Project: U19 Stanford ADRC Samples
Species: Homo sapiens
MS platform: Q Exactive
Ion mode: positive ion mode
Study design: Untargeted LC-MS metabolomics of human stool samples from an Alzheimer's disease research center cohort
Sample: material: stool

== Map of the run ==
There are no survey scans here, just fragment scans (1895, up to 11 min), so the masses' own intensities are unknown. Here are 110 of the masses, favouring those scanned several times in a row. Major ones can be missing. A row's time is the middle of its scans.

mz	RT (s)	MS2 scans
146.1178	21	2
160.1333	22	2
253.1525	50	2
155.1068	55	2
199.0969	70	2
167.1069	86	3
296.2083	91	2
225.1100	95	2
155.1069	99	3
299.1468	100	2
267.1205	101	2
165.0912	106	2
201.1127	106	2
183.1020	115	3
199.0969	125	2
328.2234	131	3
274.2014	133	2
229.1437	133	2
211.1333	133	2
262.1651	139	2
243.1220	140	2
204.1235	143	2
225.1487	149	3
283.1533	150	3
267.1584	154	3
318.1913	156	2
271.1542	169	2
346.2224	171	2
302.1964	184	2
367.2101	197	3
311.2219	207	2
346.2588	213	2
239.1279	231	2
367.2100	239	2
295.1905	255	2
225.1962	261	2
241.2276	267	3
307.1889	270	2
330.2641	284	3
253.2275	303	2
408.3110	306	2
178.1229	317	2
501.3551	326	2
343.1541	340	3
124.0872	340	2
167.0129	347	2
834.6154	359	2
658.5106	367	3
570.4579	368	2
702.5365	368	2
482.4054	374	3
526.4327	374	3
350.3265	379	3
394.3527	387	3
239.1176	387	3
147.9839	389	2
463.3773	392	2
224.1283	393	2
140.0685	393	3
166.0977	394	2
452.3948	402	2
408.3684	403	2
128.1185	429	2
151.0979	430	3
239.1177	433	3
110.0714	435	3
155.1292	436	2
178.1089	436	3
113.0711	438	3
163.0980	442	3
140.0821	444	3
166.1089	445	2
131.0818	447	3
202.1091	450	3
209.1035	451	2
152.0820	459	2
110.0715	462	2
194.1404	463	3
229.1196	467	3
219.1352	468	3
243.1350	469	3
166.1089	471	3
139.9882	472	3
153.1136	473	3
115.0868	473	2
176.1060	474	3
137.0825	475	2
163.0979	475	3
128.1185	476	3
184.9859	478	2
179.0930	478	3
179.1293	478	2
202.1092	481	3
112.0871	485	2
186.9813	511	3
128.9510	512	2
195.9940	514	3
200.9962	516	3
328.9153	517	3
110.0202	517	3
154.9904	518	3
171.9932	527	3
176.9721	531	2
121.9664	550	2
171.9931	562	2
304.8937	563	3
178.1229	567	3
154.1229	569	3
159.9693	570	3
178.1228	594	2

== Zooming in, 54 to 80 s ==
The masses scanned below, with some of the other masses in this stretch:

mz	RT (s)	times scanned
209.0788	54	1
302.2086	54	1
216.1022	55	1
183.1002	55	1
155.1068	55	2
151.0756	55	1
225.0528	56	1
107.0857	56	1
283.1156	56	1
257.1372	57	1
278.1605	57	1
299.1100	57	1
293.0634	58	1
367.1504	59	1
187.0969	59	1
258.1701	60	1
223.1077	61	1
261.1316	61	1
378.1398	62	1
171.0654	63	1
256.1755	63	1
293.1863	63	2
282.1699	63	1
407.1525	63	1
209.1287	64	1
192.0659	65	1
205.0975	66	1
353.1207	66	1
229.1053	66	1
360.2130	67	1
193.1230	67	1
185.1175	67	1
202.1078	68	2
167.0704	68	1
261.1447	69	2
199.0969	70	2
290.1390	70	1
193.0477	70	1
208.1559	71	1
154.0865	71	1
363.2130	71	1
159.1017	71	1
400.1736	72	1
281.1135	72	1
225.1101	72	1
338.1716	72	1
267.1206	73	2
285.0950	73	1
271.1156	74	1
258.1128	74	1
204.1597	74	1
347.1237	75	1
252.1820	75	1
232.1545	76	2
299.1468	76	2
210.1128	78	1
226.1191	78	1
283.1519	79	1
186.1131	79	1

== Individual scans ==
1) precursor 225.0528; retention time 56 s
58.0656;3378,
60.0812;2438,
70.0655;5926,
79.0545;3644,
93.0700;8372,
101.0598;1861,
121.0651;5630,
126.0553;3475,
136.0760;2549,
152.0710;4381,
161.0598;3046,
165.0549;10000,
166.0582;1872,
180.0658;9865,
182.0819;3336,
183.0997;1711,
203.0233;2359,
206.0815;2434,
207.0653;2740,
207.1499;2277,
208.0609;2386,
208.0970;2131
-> Low-mass fragments fit 136.0760 C8H10NO+, 126.0553 C6H8NO2+, 121.0651 C8H9O+, 101.0598 C5H9O2+, 79.0545 C6H7+, 70.0655 C4H8N+, 60.0812 C3H10N+, 58.0656 C3H8N+. Commonly read as 136.0760 (tyrosine immonium), 70.0655 (proline immonium), though other structures fit.

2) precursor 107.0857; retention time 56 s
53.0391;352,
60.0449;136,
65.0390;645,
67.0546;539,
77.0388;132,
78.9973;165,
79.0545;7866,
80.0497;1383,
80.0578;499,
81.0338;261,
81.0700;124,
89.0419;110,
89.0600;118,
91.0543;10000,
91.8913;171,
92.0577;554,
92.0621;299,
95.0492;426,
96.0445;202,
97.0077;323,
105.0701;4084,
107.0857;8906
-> Ion formula C8H11+; adduct and structure open. May be an in-source fragment. Confidence 1.00.
Peak assignments:
  m/z 107.0857 C8H11+ precursor
  m/z 91.0543 C7H7+ loss of CH4
  m/z 79.0545 C6H7+ loss of C2H4
  m/z 67.0546 C5H7+ loss of C3H4
  m/z 65.0390 C5H5+ loss of C3H6

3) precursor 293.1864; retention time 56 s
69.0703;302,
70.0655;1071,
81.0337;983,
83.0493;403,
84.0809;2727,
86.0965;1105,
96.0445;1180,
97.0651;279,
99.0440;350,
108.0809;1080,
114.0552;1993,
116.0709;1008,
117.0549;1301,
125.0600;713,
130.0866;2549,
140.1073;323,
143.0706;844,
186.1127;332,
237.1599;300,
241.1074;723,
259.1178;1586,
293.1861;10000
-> Ion formula C16H25N2O3+; adduct and structure open. Confidence 0.96.
Peak assignments:
  m/z 293.1861 C16H25N2O3+ precursor
  m/z 237.1599 C13H21N2O2+ loss of C3H4O
  m/z 186.1127 C9H16NO3+ loss of C7H9N
  m/z 143.0706 C7H11O3+ loss of C9H14N2
  m/z 140.1073 C8H14NO+ loss of C8H11NO2
  m/z 130.0866 C6H12NO2+ loss of C10H13NO
  m/z 125.0600 C7H9O2+ loss of C9H16N2O
  m/z 117.0549 C5H9O3+ loss of C11H16N2
  m/z 116.0709 C5H10NO2+ loss of C11H15NO
  m/z 114.0552 C5H8NO2+ loss of C11H17NO
  m/z 108.0809 C7H10N+ loss of C9H15NO3
  m/z 99.0440 C5H7O2+ loss of C11H18N2O
  m/z 97.0651 C6H9O+ loss of C10H16N2O2
  m/z 96.0445 C5H6NO+ loss of C11H19NO2
  m/z 86.0965 C5H12N+
  m/z 84.0809 C5H10N+
  m/z 83.0493 C5H7O+
  m/z 81.0337 C5H5O+
  m/z 70.0655 C4H8N+
  m/z 69.0703 C5H9+

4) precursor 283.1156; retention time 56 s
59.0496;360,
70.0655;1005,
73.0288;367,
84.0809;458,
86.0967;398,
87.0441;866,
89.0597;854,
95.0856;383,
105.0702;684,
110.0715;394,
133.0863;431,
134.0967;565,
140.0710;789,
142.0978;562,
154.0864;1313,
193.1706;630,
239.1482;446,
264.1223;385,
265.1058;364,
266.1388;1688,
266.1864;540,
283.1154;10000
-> Losses from the precursor: H2O to 265.1058. Low-mass fragments fit 154.0864 C8H12NO2+, 142.0978 C6H12N3O+, 140.0710 C7H10NO2+, 134.0967 C9H12N+, 133.0863 C6H13O3+, 110.0715 C5H8N3+, 105.0702 C8H9+, 95.0856 C7H11+, 89.0597 C4H9O2+, 87.0441 C4H7O2+, 86.0967 C5H12N+, 84.0809 C5H10N+, 73.0288 C3H5O2+, 70.0655 C4H8N+, 59.0496 C3H7O+. Commonly read as 133.0863 (polyethylene glycol unit), 110.0715 (histidine immonium), 89.0597 (polyethylene glycol unit), though other structures fit.

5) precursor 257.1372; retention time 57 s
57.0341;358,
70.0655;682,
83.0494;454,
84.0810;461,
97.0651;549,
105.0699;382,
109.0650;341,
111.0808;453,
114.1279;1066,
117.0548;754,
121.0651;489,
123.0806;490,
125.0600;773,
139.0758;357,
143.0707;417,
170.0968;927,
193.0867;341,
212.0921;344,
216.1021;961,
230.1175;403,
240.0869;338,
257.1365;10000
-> Low-mass fragments fit 143.0707 C7H11O3+, 139.0758 C8H11O2+, 125.0600 C7H9O2+, 123.0806 C8H11O+, 121.0651 C8H9O+, 117.0548 C5H9O3+, 114.1279 C7H16N+, 111.0808 C7H11O+, 109.0650 C7H9O+, 105.0699 C8H9+, 97.0651 C6H9O+, 84.0810 C5H10N+, 83.0494 C5H7O+, 70.0655 C4H8N+, 57.0341 C3H5O+. Commonly read as 84.0810 (lysine or pipecolate immonium), 70.0655 (proline immonium), though other structures fit.

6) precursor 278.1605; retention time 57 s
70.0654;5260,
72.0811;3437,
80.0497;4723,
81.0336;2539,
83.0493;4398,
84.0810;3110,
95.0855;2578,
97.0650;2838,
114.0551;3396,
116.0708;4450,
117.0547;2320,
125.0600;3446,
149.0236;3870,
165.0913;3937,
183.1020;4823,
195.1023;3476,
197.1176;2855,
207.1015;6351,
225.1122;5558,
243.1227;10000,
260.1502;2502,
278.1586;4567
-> Best ion formula, uncertain: C12H24NO6+. Confidence 0.82.
Peak assignments:
  m/z 278.1586 C12H24NO6+ precursor
  m/z 260.1502 C12H22NO5+ loss of H2O
  m/z 243.1227 C12H19O5+ loss of H2O + NH3
  m/z 225.1122 C12H17O4+ loss of 2 H2O + NH3
  m/z 207.1015 C12H15O3+
  m/z 197.1176 C11H17O3+
  m/z 195.1023 C11H15O3+
  m/z 183.1020 C10H15O3+
  m/z 165.0913 C10H13O2+
  m/z 149.0236 C8H5O3+
  m/z 125.0600 C7H9O2+
  m/z 117.0547 C5H9O3+ loss of C7H15NO3
  m/z 116.0708 C5H10NO2+ loss of C7H14O4
  m/z 114.0551 C5H8NO2+ loss of C7H16O4
  m/z 97.0650 C6H9O+ loss of C6H15NO5
  m/z 95.0855 C7H11+ loss of C5H13NO6
  m/z 84.0810 C5H10N+ loss of C7H14O6
  m/z 83.0493 C5H7O+ loss of C7H17NO5
  m/z 81.0336 C5H5O+
  m/z 80.0497 C5H6N+
  m/z 72.0811 C4H10N+
  m/z 70.0654 C4H8N+

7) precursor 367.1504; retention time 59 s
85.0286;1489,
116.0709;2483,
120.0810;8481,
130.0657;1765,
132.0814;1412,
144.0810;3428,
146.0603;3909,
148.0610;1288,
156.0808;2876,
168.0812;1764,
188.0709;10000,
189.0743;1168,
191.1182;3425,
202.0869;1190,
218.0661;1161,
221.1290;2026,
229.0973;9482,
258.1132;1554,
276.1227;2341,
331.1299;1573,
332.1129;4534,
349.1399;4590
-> C17H23N2O7+; most likely C17H22N2O7 as [M+H]+. No structure assigned. Confidence 0.97.
Peak assignments:
  m/z 349.1399 C17H21N2O6+ loss of H2O
  m/z 332.1129 C17H18NO6+ loss of H2O + NH3
  m/z 331.1299 C17H19N2O5+ loss of 2 H2O
  m/z 276.1227 C15H18NO4+ loss of C2H5NO3
  m/z 258.1132 C15H16NO3+ loss of C2H7NO4
  m/z 229.0973 C13H13N2O2+ loss of C4H10O5
  m/z 221.1290 C12H17N2O2+ loss of C5H6O5
  m/z 218.0661 C8H12NO6+ loss of C9H11NO
  m/z 202.0869 C12H12NO2+ loss of C5H11NO5
  m/z 191.1182 C11H15N2O+ loss of C6H8O6
  m/z 188.0709 C11H10NO2+ loss of C6H13NO5
  m/z 168.0812 C12H10N+ loss of C5H13NO7
  m/z 156.0808 C11H10N+
  m/z 148.0610 C5H10NO4+
  m/z 146.0603 C9H8NO+
  m/z 144.0810 C10H10N+
  m/z 132.0814 C9H10N+
  m/z 130.0657 C9H8N+
  m/z 120.0810 C8H10N+
  m/z 116.0709 C5H10NO2+
  m/z 85.0286 C4H5O2+
Chance of each structure for C17H22N2O7 [M+H]+:
  0.09 1-beta-D-Glucopyranosyl-L-tryptophan, NC(Cc1cn(C2OC(CO)C(O)C(O)C2O)c2ccccc12)C(=O)O
  0.06 Tryptophan 2-C-mannoside, NC(Cc1c(C2OC(CO)C(O)C(O)C2O)[nH]c2ccccc12)C(=O)O
  0.85 something else

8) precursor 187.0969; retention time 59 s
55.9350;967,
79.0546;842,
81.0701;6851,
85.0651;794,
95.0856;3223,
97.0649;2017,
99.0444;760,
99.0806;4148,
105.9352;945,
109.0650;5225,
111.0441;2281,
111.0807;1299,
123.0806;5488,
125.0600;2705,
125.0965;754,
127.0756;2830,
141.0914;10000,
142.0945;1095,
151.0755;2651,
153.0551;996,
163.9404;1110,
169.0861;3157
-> C9H15O4+; most likely C9H14O4 as [M+H]+. No structure assigned. Confidence 0.96.
Peak assignments:
  m/z 169.0861 C9H13O3+ loss of H2O
  m/z 153.0551 C8H9O3+
  m/z 151.0755 C9H11O2+ loss of 2 H2O
  m/z 141.0914 C8H13O2+ loss of CH2O2
  m/z 127.0756 C7H11O2+ loss of C2H4O2
  m/z 125.0965 C8H13O+ loss of CH2O3
  m/z 125.0600 C7H9O2+ loss of C2H6O2
  m/z 123.0806 C8H11O+ loss of CH2O2 + H2O
  m/z 111.0807 C7H11O+ loss of C2H4O3
  m/z 111.0441 C6H7O2+ loss of C3H8O2
  m/z 109.0650 C7H9O+ loss of C2H6O3
  m/z 99.0806 C6H11O+ loss of C3H4O3
  m/z 99.0444 C5H7O2+ loss of C4H8O2
  m/z 97.0649 C6H9O+ loss of C3H6O3
  m/z 95.0856 C7H11+ loss of C2H4O4
  m/z 85.0651 C5H9O+ loss of C4H6O3
  m/z 81.0701 C6H9+ loss of C3H6O4
  m/z 79.0546 C6H7+ loss of C3H8O4

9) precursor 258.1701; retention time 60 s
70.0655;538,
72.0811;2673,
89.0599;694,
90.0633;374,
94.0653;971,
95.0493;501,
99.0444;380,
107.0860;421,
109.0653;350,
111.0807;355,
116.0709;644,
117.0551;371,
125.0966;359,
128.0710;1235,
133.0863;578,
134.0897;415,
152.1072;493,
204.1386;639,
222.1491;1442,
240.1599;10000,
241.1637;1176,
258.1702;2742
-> C13H24NO4+; most likely C13H23NO4 as [M+H]+. No structure assigned. Confidence 0.72.
Peak assignments:
  m/z 258.1702 C13H24NO4+ precursor
  m/z 240.1599 C13H22NO3+ loss of H2O
  m/z 222.1491 C13H20NO2+ loss of 2 H2O
  m/z 204.1386 C13H18NO+ loss of 3 H2O
  m/z 152.1072 C9H14NO+ loss of C4H10O3
  m/z 133.0863 C6H13O3+ loss of C7H11NO
  m/z 128.0710 C6H10NO2+ loss of C7H14O2
  m/z 116.0709 C5H10NO2+ loss of C8H14O2
  m/z 107.0860 C8H11+ loss of C5H13NO4
  m/z 95.0493 C6H7O+ loss of C7H17NO3
  m/z 94.0653 C6H8N+ loss of C7H16O4
  m/z 89.0599 C4H9O2+ loss of C9H15NO2
  m/z 72.0811 C4H10N+ loss of C9H14O4
  m/z 70.0655 C4H8N+ loss of C9H16O4

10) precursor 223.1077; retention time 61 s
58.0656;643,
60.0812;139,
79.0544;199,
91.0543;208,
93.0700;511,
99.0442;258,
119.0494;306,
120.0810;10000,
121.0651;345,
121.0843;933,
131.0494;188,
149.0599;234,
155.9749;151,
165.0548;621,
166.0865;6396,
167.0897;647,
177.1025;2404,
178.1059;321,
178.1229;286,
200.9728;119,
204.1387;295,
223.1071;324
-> C11H14N2O3, seen as [M+H]+. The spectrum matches Glycyl-L-phenylalanine, NCC(=O)NC(Cc1ccccc1)C(=O)O (MSI level 2). Compound class: Organic acids and derivatives / Carboxylic acids and derivatives.
Peak assignments:
  m/z 223.1071 C11H15N2O3+ precursor
  m/z 177.1025 C10H13N2O+ loss of CH2O2
  m/z 166.0865 C9H12NO2+ (*NC(Cc1ccccc1)C(=O)O)
  m/z 165.0548 C9H9O3+ loss of C2H6N2
  m/z 149.0599 C9H9O2+ (*C(Cc1ccccc1)C(=O)O)
  m/z 131.0494 C9H7O+ loss of C2H8N2O2
  m/z 121.0651 C8H9O+ loss of C3H6N2O2
  m/z 120.0810 C8H10N+ phenylalanine immonium
  m/z 119.0494 C8H7O+ loss of C3H8N2O2
  m/z 93.0700 C7H9+ (*Cc1ccccc1)
  m/z 91.0543 C7H7+ benzyl/tropylium
  m/z 79.0544 C6H7+ (*c1ccccc1)
  m/z 60.0812 C3H10N+ loss of C8H5NO3
  m/z 58.0656 C3H8N+ loss of C8H7NO3

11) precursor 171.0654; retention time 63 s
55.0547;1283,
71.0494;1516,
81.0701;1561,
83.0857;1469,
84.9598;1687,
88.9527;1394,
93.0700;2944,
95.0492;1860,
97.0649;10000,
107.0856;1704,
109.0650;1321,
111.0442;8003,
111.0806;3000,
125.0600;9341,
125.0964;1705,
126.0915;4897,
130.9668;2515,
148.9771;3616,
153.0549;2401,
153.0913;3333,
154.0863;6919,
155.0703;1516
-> C8H11O4+; most likely C8H10O4 as [M+H]+. No structure assigned. Confidence 0.91.
Peak assignments:
  m/z 153.0549 C8H9O3+ loss of H2O
  m/z 125.0600 C7H9O2+ loss of CH2O2
  m/z 111.0442 C6H7O2+ loss of C2H4O2
  m/z 109.0650 C7H9O+ loss of CH2O3
  m/z 97.0649 C6H9O+ loss of C2H2O3
  m/z 95.0492 C6H7O+ loss of C2H4O3
  m/z 93.0700 C7H9+ loss of CH2O4
  m/z 83.0857 C6H11+ loss of C2O4
  m/z 81.0701 C6H9+ loss of C2H2O4
  m/z 71.0494 C4H7O+ loss of C4H4O3
  m/z 55.0547 C4H7+ loss of C4H4O4

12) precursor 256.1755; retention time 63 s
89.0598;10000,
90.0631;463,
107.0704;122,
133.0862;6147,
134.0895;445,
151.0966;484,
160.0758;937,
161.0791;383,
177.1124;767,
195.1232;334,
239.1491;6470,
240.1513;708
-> Best structure, with high confidence: pentaethylene glycol, OCCOCCOCCOCCOCCO (C10H22O6, [M+NH4]+). Confidence 0.91. Likely class: Organooxygen compounds.
Peak assignments:
  m/z 239.1491 C10H23O6+ loss of NH3
  m/z 177.1124 C8H17O4+ (*CCOCCOCCOCCO)
  m/z 151.0966 C6H15O4+ (*OCCOCCOCCO)
  m/z 133.0862 C6H13O3+ (*CCOCCOCCO)
  m/z 89.0598 C4H9O2+ (*CCOCCO)
Chance of each structure for C10H22O6 [M+NH4]+:
  0.91 pentaethylene glycol, OCCOCCOCCOCCOCCO
  0.09 something else

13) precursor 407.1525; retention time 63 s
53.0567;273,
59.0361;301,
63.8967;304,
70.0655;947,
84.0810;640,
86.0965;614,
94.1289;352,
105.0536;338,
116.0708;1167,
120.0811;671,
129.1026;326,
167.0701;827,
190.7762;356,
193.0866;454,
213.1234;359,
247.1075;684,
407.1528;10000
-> Low-mass fragments fit 129.1026 C6H13N2O+, 120.0811 C8H10N+, 116.0708 C5H10NO2+, 86.0965 C5H12N+, 84.0810 C5H10N+, 70.0655 C4H8N+. Commonly read as 120.0811 (phenylalanine immonium), 86.0965 (leucine or isoleucine immonium), 84.0810 (lysine or pipecolate immonium), though other structures fit.

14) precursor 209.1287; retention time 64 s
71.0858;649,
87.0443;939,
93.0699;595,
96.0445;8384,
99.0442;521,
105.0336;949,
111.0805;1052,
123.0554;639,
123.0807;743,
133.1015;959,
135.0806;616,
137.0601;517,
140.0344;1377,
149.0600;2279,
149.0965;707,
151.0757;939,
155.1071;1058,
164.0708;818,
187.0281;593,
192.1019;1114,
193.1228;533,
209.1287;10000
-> Best ion formula, uncertain: C11H17N2O2+. Confidence 0.79.
Peak assignments:
  m/z 209.1287 C11H17N2O2+ precursor
  m/z 192.1019 C11H14NO2+ loss of NH3
  m/z 164.0708 C9H10NO2+ loss of C2H7N
  m/z 155.1071 C9H15O2+ loss of C2H2N2
  m/z 151.0757 C9H11O2+ loss of C2H6N2
  m/z 149.0965 C10H13O+ loss of CH4N2O
  m/z 149.0600 C9H9O2+ loss of C2H8N2
  m/z 137.0601 C8H9O2+ loss of C3H8N2
  m/z 135.0806 C9H11O+ loss of C2H6N2O
  m/z 133.1015 C10H13+ loss of CH4N2O2
  m/z 123.0807 C8H11O+ loss of C3H6N2O
  m/z 123.0554 C6H7N2O+ loss of C5H10O
  m/z 111.0805 C7H11O+ loss of C4H6N2O
  m/z 105.0336 C7H5O+ loss of C4H12N2O
  m/z 99.0442 C5H7O2+ loss of C6H10N2
  m/z 96.0445 C5H6NO+ loss of C6H11NO
  m/z 93.0699 C7H9+ loss of C4H8N2O2
  m/z 87.0443 C4H7O2+ loss of C7H10N2
  m/z 71.0858 C5H11+ loss of C6H6N2O2

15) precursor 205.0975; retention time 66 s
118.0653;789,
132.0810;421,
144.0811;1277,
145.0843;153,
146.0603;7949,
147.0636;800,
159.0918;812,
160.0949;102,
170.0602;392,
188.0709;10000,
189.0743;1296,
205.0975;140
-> C11H12N2O2, seen as [M+H]+. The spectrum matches Tryptophan, NC(Cc1c[nH]c2ccccc12)C(=O)O (MSI level 2). Alternative with the same formula: O=C(O)CNCc1c[nH]c2ccccc12. Class: Indoles and derivatives.
Peak assignments:
  m/z 205.0975 C11H13N2O2+ precursor
  m/z 188.0709 C11H10NO2+ loss of NH3
  m/z 170.0602 C11H8NO+ loss of H2O + NH3
  m/z 159.0918 C10H11N2+ loss of CH2O2
  m/z 146.0603 C9H8NO+ loss of C2H5NO
  m/z 144.0811 C10H10N+ loss of CH3NO2
  m/z 132.0810 C9H10N+ loss of C2H3NO2
  m/z 118.0653 C8H8N+ loss of C3H5NO2

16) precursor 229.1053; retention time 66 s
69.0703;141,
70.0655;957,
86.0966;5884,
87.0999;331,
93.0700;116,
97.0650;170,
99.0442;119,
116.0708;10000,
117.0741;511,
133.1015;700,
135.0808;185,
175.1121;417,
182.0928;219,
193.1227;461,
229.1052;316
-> Low-mass fragments fit 86.0966 C5H12N+, 70.0655 C4H8N+. Commonly read as 86.0966 (leucine or isoleucine immonium), though other structures fit.

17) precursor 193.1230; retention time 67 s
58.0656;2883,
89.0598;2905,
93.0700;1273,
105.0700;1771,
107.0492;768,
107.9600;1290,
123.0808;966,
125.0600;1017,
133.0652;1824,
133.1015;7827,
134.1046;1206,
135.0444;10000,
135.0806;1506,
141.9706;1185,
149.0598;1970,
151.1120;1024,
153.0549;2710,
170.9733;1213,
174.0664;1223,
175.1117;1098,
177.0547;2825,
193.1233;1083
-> Ion formula C12H17O2+; adduct and structure open. Confidence 0.97.
Peak assignments:
  m/z 193.1233 C12H17O2+ precursor
  m/z 175.1117 C12H15O+ loss of H2O
  m/z 151.1120 C10H15O+ loss of C2H2O
  m/z 149.0598 C9H9O2+ loss of C3H8
  m/z 135.0806 C9H11O+ loss of C3H6O
  m/z 135.0444 C8H7O2+ loss of C4H10
  m/z 133.1015 C10H13+ loss of C2H4O2
  m/z 133.0652 C9H9O+ loss of C3H8O
  m/z 125.0600 C7H9O2+ loss of C5H8
  m/z 123.0808 C8H11O+ loss of C4H6O
  m/z 107.0492 C7H7O+ loss of C5H10O
  m/z 105.0700 C8H9+ loss of C4H8O2
  m/z 93.0700 C7H9+ loss of C5H8O2
Chance of each structure for C12H16O2 [M+H]+:
  0.10 Dimethylbenzylcarbinyl acetate, CC(=O)OC(C)(C)Cc1ccccc1
  0.90 something else

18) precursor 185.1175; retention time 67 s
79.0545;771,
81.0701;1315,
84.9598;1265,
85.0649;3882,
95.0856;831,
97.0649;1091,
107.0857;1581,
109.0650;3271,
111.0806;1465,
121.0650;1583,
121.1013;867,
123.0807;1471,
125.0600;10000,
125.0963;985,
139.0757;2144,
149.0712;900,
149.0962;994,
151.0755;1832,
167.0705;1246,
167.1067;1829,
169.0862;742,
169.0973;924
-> C10H17O3+; most likely C10H16O3 as [M+H]+. No structure assigned. Confidence 0.85.
Peak assignments:
  m/z 169.0862 C9H13O3+ loss of CH4
  m/z 167.1067 C10H15O2+ loss of H2O
  m/z 151.0755 C9H11O2+
  m/z 149.0962 C10H13O+ loss of 2 H2O
  m/z 139.0757 C8H11O2+ loss of C2H6O
  m/z 125.0963 C8H13O+ loss of C2H4O2
  m/z 125.0600 C7H9O2+ loss of C3H8O
  m/z 123.0807 C8H11O+ loss of C2H6O2
  m/z 121.1013 C9H13+ loss of CH2O2 + H2O
  m/z 121.0650 C8H9O+
  m/z 111.0806 C7H11O+ loss of C3H6O2
  m/z 109.0650 C7H9O+ loss of C3H8O2
  m/z 107.0857 C8H11+ loss of C2H6O3
  m/z 97.0649 C6H9O+ loss of C4H8O2
  m/z 95.0856 C7H11+ loss of C3H6O3
  m/z 85.0649 C5H9O+ loss of C5H8O2
  m/z 81.0701 C6H9+ loss of C4H8O3
  m/z 79.0545 C6H7+ loss of C4H10O3

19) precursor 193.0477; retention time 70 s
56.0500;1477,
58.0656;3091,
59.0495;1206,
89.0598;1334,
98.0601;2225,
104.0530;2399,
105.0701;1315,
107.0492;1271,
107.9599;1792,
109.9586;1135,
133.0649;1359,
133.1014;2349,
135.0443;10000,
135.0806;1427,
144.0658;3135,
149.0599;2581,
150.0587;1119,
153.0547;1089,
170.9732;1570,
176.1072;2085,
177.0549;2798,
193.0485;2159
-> Best ion formula, uncertain: C8H10NaO4+. This ion alone may not settle the call.

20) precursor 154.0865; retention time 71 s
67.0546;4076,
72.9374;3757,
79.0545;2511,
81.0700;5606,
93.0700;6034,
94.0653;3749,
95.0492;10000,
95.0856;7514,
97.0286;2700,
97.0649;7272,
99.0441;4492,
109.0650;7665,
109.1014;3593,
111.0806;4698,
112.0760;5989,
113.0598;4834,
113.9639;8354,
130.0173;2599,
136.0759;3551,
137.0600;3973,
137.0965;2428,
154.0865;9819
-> Ion formula C8H12NO2+; adduct and structure open. Confidence 0.99.
Peak assignments:
  m/z 154.0865 C8H12NO2+ precursor
  m/z 137.0600 C8H9O2+ loss of NH3
  m/z 136.0759 C8H10NO+ loss of H2O
  m/z 113.0598 C6H9O2+ loss of C2H3N
  m/z 112.0760 C6H10NO+ loss of C2H2O
  m/z 111.0806 C7H11O+ loss of HNCO
  m/z 109.0650 C7H9O+ loss of CH3NO
  m/z 99.0441 C5H7O2+ loss of C3H5N
  m/z 97.0649 C6H9O+ loss of C2H3NO
  m/z 97.0286 C5H5O2+ loss of C3H7N
  m/z 95.0856 C7H11+ loss of CHNO2
  m/z 95.0492 C6H7O+ loss of C2H5NO
  m/z 94.0653 C6H8N+ loss of C2H4O2
  m/z 93.0700 C7H9+ loss of CH3NO2
  m/z 81.0700 C6H9+ loss of C2H3NO2
  m/z 79.0545 C6H7+ loss of C2H5NO2
  m/z 67.0546 C5H7+ loss of C3H5NO2

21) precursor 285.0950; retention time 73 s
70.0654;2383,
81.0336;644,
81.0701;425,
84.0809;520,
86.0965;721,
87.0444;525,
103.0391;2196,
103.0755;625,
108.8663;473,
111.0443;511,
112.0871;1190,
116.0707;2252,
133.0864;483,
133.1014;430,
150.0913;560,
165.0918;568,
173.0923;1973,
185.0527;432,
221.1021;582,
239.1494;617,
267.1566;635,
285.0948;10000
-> Low-mass fragments fit 173.0923 C7H13N2O3+, 150.0913 C9H12NO+, 133.1014 C10H13+, 133.0864 C6H13O3+, 116.0707 C5H10NO2+, 112.0871 C5H10N3+, 111.0443 C6H7O2+, 103.0755 C5H11O2+, 103.0391 C4H7O3+, 87.0444 C4H7O2+, 84.0809 C5H10N+, 81.0701 C6H9+, 81.0336 C5H5O+, 70.0654 C4H8N+. Commonly read as 133.0864 (polyethylene glycol unit), 84.0809 (lysine or pipecolate immonium), 70.0654 (proline immonium), though other structures fit. Tentative formulas, best first: C9H13N6O5+ 0.10.

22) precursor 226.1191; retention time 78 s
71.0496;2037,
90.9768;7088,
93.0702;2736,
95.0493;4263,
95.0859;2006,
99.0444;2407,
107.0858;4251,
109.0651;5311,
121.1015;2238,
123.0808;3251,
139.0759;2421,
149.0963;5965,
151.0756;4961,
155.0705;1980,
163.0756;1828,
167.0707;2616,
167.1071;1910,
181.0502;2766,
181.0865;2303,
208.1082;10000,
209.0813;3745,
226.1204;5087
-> C10H16N3O3+; most likely C10H15N3O3 as [M+H]+. No structure assigned. This scan alone may not settle the call. Confidence 0.88.
Peak assignments:
  m/z 226.1204 C10H16N3O3+ precursor
  m/z 208.1082 C10H14N3O2+ loss of H2O
  m/z 167.0707 C9H11O3+ loss of CH5N3
  m/z 155.0705 C8H11O3+ loss of C2H5N3
  m/z 151.0756 C9H11O2+ loss of CH5N3O
  m/z 139.0759 C8H11O2+ loss of C2H5N3O
  m/z 123.0808 C8H11O+ loss of C2H5N3O2
  m/z 121.1015 C9H13+ loss of CH3N3O3
  m/z 109.0651 C7H9O+ loss of C3H7N3O2
  m/z 107.0858 C8H11+ loss of C2H5N3O3
  m/z 99.0444 C5H7O2+ loss of C5H9N3O
  m/z 95.0859 C7H11+ loss of C3H5N3O3
  m/z 95.0493 C6H7O+ loss of C4H9N3O2
  m/z 93.0702 C7H9+ loss of C3H7N3O3
  m/z 71.0496 C4H7O+ loss of C6H9N3O2

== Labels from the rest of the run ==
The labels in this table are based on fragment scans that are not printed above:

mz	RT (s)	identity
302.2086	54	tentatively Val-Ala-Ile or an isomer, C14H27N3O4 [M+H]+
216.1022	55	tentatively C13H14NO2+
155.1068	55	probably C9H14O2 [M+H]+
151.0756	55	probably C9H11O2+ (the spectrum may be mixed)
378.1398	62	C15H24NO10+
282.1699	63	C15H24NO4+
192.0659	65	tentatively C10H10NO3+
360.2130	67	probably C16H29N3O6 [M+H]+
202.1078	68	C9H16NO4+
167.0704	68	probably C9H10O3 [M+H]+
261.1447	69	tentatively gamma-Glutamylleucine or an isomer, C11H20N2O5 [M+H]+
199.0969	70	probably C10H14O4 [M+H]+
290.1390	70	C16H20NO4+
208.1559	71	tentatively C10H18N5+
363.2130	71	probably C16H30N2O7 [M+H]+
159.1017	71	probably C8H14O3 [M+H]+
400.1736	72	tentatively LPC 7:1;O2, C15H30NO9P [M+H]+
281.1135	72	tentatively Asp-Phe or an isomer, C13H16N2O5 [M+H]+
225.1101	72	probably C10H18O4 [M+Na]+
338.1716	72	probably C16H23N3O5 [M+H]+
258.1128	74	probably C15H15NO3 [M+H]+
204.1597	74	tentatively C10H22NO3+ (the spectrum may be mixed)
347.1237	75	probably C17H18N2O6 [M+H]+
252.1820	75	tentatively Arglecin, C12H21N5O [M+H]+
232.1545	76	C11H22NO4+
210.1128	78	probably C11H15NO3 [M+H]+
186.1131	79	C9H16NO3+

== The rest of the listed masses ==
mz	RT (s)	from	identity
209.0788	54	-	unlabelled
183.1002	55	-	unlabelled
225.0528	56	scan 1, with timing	probably [M+K]+ of the molecule that gives 187.0969 (C9H14O4)
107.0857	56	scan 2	C8H11+
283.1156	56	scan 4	unlabelled
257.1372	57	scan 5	unlabelled
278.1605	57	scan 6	tentatively C12H24NO6+
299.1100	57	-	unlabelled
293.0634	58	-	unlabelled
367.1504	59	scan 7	probably C17H22N2O7 [M+H]+
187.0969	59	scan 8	probably C9H14O4 [M+H]+
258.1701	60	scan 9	probably C13H23NO4 [M+H]+
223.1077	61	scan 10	putatively Glycyl-L-phenylalanine, C11H14N2O3 [M+H]+
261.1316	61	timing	probably [M+Na]+ of the molecule that gives 256.1755 (pentaethylene glycol), usually a lab contaminant
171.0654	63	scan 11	probably C8H10O4 [M+H]+
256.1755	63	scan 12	pentaethylene glycol, C10H22O6 [M+NH4]+, usually a lab contaminant
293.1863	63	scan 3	C16H25N2O3+
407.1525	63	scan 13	unlabelled
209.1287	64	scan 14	tentatively C11H17N2O2+
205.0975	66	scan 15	putatively Tryptophan or an isomer, C11H12N2O2 [M+H]+
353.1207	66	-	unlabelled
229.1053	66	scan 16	unlabelled
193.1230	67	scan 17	C12H17O2+
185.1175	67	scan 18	probably C10H16O3 [M+H]+
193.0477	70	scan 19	tentatively C8H10NaO4+
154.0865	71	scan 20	C8H12NO2+
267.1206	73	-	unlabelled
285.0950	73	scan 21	unlabelled
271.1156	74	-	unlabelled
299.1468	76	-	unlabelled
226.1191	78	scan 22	probably C10H15N3O3 [M+H]+
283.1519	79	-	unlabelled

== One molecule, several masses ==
- At 59 s, 2 masses probably come from one molecule, C9H14O4: 187.0969 [M+H]+ and 225.0528 [M+K]+.
- At 63 s, 2 masses probably come from one molecule, pentaethylene glycol (C10H22O6), usually a lab contaminant: 256.1755 [M+NH4]+ and 261.1316 [M+Na]+.